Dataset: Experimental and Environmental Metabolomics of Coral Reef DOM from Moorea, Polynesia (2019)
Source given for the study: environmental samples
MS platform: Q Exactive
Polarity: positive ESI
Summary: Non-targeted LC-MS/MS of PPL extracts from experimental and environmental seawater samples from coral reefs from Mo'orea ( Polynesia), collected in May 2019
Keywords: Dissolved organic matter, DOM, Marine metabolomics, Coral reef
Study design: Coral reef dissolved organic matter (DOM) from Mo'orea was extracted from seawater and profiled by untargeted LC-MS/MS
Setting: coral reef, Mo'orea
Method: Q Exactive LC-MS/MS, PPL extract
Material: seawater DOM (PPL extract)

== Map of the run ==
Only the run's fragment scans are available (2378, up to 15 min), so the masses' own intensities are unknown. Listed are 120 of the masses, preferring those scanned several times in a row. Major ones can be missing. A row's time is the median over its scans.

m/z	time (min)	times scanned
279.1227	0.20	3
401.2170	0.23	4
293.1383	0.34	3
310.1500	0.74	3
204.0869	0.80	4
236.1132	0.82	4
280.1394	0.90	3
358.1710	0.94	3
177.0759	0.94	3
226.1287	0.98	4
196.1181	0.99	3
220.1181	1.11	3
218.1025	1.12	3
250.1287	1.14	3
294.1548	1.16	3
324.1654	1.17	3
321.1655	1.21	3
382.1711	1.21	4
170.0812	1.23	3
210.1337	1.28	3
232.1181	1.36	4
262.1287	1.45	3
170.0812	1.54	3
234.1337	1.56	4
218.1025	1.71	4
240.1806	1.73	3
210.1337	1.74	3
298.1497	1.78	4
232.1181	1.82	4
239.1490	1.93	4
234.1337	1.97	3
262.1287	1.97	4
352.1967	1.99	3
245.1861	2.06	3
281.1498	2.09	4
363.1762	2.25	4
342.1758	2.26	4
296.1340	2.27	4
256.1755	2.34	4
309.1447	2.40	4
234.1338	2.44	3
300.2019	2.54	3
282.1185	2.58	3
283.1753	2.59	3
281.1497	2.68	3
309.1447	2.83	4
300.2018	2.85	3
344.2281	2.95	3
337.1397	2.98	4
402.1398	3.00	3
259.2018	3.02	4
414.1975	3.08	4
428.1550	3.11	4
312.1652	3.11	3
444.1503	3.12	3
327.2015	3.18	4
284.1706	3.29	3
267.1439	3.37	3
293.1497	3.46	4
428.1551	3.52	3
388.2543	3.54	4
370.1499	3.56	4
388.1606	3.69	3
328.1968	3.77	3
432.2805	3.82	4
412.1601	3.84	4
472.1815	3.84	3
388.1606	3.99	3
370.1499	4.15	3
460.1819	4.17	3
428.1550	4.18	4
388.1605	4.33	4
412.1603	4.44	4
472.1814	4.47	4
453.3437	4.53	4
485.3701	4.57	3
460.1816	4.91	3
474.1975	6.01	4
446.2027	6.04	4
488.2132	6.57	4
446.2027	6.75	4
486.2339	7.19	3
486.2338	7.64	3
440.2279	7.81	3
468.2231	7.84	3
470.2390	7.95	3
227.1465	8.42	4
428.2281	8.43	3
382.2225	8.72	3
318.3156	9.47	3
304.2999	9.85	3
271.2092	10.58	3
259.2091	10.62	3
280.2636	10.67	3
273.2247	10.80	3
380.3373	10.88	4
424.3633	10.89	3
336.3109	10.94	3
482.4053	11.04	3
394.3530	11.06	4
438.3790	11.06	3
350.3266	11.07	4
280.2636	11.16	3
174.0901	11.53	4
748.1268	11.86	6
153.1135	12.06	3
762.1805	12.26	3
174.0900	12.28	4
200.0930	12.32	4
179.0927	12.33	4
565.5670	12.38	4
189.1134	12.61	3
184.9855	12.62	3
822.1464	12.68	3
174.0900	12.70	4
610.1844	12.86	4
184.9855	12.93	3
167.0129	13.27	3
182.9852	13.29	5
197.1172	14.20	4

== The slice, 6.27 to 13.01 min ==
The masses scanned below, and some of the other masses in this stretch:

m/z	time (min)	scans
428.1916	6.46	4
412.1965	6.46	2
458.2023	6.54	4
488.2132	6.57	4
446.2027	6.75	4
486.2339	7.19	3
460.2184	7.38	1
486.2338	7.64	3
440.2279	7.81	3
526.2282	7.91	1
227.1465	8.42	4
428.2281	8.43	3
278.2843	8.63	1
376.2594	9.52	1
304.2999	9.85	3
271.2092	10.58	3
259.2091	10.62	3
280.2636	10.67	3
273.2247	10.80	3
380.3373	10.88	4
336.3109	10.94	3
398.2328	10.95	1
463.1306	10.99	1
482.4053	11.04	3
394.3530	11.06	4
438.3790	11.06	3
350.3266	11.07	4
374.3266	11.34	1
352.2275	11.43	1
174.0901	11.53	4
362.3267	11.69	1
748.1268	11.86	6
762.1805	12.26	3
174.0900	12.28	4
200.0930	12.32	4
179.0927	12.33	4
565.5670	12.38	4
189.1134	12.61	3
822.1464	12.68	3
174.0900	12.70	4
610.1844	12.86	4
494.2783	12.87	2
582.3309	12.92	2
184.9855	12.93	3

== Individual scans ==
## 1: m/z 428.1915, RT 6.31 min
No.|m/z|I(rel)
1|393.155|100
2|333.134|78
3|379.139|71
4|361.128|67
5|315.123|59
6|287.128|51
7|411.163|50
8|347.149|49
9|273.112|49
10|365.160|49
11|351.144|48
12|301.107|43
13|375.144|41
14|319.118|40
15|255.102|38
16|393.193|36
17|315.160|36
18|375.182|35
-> Ion C20H30NO9+, likely [M+NH4]+ of C20H26O9; structure open. Confidence 0.96.
Annotated peaks:
287.128 C17H19O4+
301.107 C17H17O5+
315.123 C18H19O5+
315.160 C19H23O4+
319.118 C17H19O6+
333.134 C18H21O6+
347.149 C19H23O6+
351.144 C18H23O7+ (loss of C2H7NO2)
361.128 C19H21O7+
365.160 C19H25O7+ (loss of CH5NO2)
375.144 C20H23O7+ (loss of 2 H2O + NH3)
379.139 C19H23O8+
393.155 C20H25O8+ (loss of H2O + NH3)

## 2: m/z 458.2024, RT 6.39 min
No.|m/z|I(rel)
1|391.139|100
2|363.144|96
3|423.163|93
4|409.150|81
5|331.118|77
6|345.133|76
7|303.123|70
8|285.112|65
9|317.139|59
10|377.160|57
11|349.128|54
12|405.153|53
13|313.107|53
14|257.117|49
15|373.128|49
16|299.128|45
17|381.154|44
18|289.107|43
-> Ion C21H32NO10+, likely [M+NH4]+ of C21H28O10; structure open. Confidence 0.98.
Annotated peaks:
299.128 C18H19O4+
313.107 C18H17O5+
317.139 C18H21O5+
331.118 C18H19O6+
345.133 C19H21O6+
349.128 C18H21O7+
363.144 C19H23O7+
373.128 C20H21O7+
377.160 C20H25O7+
381.154 C19H25O8+ (loss of C2H7NO2)
391.139 C20H23O8+
409.150 C20H25O9+

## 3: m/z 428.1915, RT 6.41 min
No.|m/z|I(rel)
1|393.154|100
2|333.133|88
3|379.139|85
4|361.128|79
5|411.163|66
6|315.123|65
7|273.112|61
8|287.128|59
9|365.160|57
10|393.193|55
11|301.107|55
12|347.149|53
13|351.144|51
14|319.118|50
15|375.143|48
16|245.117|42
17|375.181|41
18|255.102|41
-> Ion C20H30NO9+, likely [M+NH4]+ of C20H26O9; structure open. Confidence 0.95.
Annotated peaks:
245.117 C15H17O3+
287.128 C17H19O4+
301.107 C17H17O5+
315.123 C18H19O5+
319.118 C17H19O6+
333.133 C18H21O6+
347.149 C19H23O6+
351.144 C18H23O7+ (loss of C2H7NO2)
361.128 C19H21O7+
365.160 C19H25O7+ (loss of CH5NO2)
375.143 C20H23O7+ (loss of 2 H2O + NH3)
379.139 C19H23O8+
393.154 C20H25O8+ (loss of H2O + NH3)

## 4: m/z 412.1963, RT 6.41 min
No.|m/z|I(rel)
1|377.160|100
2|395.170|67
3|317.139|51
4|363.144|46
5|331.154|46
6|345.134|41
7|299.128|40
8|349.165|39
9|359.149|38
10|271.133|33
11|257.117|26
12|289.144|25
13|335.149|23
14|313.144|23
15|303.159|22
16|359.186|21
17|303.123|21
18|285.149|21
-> Ion C20H30NO8+, likely [M+NH4]+ of C20H26O8; structure open. Confidence 0.96.
Annotated peaks:
271.133 C17H19O3+
285.149 C18H21O3+
289.144 C17H21O4+
299.128 C18H19O4+
303.123 C17H19O5+
303.159 C18H23O4+
313.144 C19H21O4+
317.139 C18H21O5+
331.154 C19H23O5+
335.149 C18H23O6+ (loss of C2H7NO2)
345.134 C19H21O6+
349.165 C19H25O6+ (loss of CH5NO2)
359.149 C20H23O6+ (loss of 2 H2O + NH3)
363.144 C19H23O7+
377.160 C20H25O7+ (loss of H2O + NH3)
395.170 C20H27O8+ (loss of NH3)

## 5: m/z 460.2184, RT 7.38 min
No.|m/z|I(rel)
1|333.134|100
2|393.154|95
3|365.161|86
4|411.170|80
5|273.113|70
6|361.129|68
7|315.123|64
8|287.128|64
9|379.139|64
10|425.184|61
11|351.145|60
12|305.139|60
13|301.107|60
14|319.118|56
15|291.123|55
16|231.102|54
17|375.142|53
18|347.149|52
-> Ion C21H34NO10+, likely [M+NH4]+ of C21H30O10; structure open. Confidence 0.91.
Annotated peaks:
231.102 C14H15O3+
315.123 C18H19O5+
333.134 C18H21O6+
347.149 C19H23O6+
351.145 C18H23O7+
361.129 C19H21O7+
365.161 C19H25O7+
379.139 C19H23O8+
393.154 C20H25O8+

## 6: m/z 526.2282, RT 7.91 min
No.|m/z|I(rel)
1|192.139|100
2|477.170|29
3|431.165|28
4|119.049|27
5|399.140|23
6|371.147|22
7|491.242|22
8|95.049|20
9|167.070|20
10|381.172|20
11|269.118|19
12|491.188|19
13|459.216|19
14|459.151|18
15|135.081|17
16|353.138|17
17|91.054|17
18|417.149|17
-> Ion formula probably C25H36NO11+. Confidence 0.77.
Annotated peaks:
91.054 C7H7+
95.049 C6H7O+
119.049 C8H7O+
135.081 C9H11O+
167.070 C9H11O3+
192.139 C12H18NO+
269.118 C17H17O3+

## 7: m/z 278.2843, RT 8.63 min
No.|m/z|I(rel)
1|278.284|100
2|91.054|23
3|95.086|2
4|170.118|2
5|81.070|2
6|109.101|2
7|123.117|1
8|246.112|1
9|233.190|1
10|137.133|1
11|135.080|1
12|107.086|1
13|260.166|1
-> Ion formula C19H36N+; adduct and structure open. Confidence 1.00.
Annotated peaks:
81.070 C6H9+
91.054 C7H7+
95.086 C7H11+
109.101 C8H13+
123.117 C9H15+
278.284 C19H36N+ (precursor)

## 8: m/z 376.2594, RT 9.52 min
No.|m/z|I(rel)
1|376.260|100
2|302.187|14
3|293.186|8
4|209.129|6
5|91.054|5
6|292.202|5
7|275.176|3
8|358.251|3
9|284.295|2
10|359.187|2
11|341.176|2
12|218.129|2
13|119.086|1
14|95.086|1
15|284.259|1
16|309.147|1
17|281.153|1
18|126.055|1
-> Ion C21H34N3O3+, likely [M+H]+ of C21H33N3O3; structure open. Confidence 0.86.
Annotated peaks:
91.054 C7H7+
95.086 C7H11+
119.086 C9H11+
126.055 C6H8NO2+
209.129 C11H17N2O2+
218.129 C12H16N3O+
275.176 C16H23N2O2+
292.202 C16H26N3O2+ (loss of C5H8O)
293.186 C16H25N2O3+ (loss of C5H9N)
302.187 C17H24N3O2+ (loss of C4H10O)
376.260 C21H34N3O3+ (precursor)
Structure candidates for C21H33N3O3 [M+H]+, most likely first:
CC(C)(C)C(=O)Nc1cc(NC(=O)C(C)(C)C)cc(NC(=O)C(C)(C)C)c1 52%
N-[3,5-bis(2-methylbutanoylamino)phenyl]-2-methylbutanamide, CCC(C)C(=O)Nc1cc(NC(=O)C(C)CC)cc(NC(=O)C(C)CC)c1 6%
N-[3,5-bis(3-methylbutanoylamino)phenyl]-3-methylbutanamide, CC(C)CC(=O)Nc1cc(NC(=O)CC(C)C)cc(NC(=O)CC(C)C)c1 3%
not listed 39%

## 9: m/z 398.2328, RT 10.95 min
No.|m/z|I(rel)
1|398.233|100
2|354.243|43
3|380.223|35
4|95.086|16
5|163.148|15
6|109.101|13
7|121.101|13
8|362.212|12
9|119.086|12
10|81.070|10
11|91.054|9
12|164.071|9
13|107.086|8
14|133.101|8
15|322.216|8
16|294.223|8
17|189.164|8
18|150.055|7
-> Ion formula C24H32NO4+; adduct and structure open. Confidence 0.99.
Annotated peaks:
81.070 C6H9+
91.054 C7H7+
95.086 C7H11+
107.086 C8H11+
109.101 C8H13+
119.086 C9H11+
121.101 C9H13+
133.101 C10H13+
150.055 C8H8NO2+
163.148 C12H19+
164.071 C9H10NO2+
189.164 C14H21+
294.223 C21H28N+
322.216 C22H28NO+ (loss of C2H4O3)
354.243 C23H32NO2+ (loss of CO2)
362.212 C24H28NO2+ (loss of 2 H2O)
380.223 C24H30NO3+ (loss of H2O)
398.233 C24H32NO4+ (precursor)

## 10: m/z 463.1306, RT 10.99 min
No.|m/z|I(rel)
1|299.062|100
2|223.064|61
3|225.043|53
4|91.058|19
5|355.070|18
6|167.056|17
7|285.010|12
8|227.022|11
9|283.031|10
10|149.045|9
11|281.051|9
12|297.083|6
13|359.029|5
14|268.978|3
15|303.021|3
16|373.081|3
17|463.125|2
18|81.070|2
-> Likely siloxane background ion. Confidence 0.92.

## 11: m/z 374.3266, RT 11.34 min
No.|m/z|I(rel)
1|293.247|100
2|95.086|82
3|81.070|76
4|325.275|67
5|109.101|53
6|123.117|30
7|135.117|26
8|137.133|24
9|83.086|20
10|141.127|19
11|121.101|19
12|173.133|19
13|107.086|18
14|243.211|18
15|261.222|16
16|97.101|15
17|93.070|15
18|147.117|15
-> Ion C21H44NO4+, likely [M+NH4]+ of C21H40O4; structure open. Confidence 0.98. Likely class: Fatty Acyls.
Annotated peaks:
81.070 C6H9+
83.086 C6H11+
93.070 C7H9+
95.086 C7H11+
97.101 C7H13+
107.086 C8H11+
109.101 C8H13+
121.101 C9H13+
123.117 C9H15+
135.117 C10H15+
137.133 C10H17+
141.127 C9H17O+
147.117 C11H15+
173.133 C13H17+
243.211 C18H27+
261.222 C18H29O+
293.247 C19H33O2+
325.275 C20H37O3+

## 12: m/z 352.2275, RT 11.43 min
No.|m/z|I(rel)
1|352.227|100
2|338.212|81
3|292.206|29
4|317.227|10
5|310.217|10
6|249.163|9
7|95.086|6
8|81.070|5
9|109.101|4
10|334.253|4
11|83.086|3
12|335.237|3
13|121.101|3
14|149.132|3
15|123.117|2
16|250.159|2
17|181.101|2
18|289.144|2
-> Ion formula C23H30NO2+; adduct and structure open. Confidence 0.99.
Annotated peaks:
81.070 C6H9+
95.086 C7H11+
109.101 C8H13+
249.163 C19H21+
292.206 C21H26N+ (loss of C2H4O2)
310.217 C21H28NO+ (loss of C2H2O)
338.212 C22H28NO2+ (loss of CH2)
352.227 C23H30NO2+ (precursor)

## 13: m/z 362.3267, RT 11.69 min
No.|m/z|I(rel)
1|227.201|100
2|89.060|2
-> Ion C20H44NO4+, likely [M+NH4]+ of C20H40O4; structure open. Some main peaks are unassigned, so the spectrum may be mixed.

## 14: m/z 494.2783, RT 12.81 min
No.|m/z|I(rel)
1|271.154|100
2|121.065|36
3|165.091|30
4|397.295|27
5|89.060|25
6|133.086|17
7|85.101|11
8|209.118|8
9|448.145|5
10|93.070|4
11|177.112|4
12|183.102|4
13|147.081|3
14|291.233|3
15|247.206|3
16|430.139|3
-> Ion C23H44NO8S+, likely [M+NH4]+ of C23H40O8S; structure open. Confidence 0.98.
Annotated peaks:
85.101 C6H13+
89.060 C4H9O2+
121.065 C8H9O+
133.086 C6H13O3+
165.091 C10H13O2+
209.118 C12H17O3+
271.154 C14H23O5+
397.295 C23H41O5+ (loss of H3NO3S)

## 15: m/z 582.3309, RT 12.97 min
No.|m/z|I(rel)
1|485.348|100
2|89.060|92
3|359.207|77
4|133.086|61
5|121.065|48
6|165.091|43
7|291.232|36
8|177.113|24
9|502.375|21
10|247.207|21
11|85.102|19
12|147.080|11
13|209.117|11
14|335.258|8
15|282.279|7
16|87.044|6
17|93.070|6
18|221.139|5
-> Ion formula C27H52NO10S+; adduct and structure open. Confidence 0.99. Likely class: Benzene and substituted derivatives.
Annotated peaks:
85.102 C6H13+
87.044 C4H7O2+
89.060 C4H9O2+
93.070 C7H9+
121.065 C8H9O+
133.086 C6H13O3+
147.080 C10H11O+
165.091 C10H13O2+
177.113 C8H17O4+
209.117 C12H17O3+
221.139 C10H21O5+
247.207 C17H27O+
282.279 C18H36NO+
291.232 C19H31O2+
335.258 C21H35O3+
359.207 C18H31O7+
485.348 C27H49O7+ (loss of H3NO3S)
502.375 C27H52NO7+ (loss of SO3)

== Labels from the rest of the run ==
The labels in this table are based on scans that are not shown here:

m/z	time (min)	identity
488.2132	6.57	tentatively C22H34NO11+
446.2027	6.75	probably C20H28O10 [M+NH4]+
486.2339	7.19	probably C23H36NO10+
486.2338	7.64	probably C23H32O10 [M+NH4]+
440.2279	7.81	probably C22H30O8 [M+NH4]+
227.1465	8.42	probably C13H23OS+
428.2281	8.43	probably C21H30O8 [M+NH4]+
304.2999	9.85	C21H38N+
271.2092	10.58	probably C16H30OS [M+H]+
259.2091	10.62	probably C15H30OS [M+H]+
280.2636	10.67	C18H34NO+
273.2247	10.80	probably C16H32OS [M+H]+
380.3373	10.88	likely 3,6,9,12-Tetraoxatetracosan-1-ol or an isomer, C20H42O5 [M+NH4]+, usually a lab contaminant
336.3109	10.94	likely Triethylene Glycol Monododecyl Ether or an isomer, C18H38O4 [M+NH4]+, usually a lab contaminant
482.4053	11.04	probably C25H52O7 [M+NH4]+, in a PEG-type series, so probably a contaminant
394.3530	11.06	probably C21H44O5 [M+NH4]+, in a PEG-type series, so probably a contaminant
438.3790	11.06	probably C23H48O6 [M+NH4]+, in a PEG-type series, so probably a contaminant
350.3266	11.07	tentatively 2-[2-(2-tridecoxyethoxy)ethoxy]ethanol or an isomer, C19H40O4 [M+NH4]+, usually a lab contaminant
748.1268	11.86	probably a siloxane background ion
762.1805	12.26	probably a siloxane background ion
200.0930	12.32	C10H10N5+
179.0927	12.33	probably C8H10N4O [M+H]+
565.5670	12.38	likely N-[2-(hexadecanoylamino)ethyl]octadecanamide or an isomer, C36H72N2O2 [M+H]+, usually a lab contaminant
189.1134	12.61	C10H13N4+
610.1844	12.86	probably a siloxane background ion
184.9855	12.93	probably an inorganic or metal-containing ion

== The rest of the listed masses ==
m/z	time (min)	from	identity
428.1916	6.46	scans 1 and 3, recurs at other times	probably C20H26O9 [M+NH4]+ (perhaps background, or a peak's tail)
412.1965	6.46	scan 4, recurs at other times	probably C20H26O8 [M+NH4]+ (perhaps background, or a peak's tail)
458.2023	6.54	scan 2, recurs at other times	probably C21H28O10 [M+NH4]+ (perhaps background, or a peak's tail)
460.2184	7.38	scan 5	probably C21H30O10 [M+NH4]+
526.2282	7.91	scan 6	tentatively C25H36NO11+
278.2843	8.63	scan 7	C19H36N+
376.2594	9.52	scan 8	probably C21H33N3O3 [M+H]+
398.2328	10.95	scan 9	C24H32NO4+
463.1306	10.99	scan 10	probably a siloxane background ion
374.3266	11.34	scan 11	probably C21H40O4 [M+NH4]+
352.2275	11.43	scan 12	C23H30NO2+
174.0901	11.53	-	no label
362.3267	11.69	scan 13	probably C20H40O4 [M+NH4]+ (the spectrum may be mixed)
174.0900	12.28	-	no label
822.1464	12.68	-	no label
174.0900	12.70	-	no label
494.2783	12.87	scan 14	probably C23H40O8S [M+NH4]+
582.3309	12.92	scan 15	C27H52NO10S+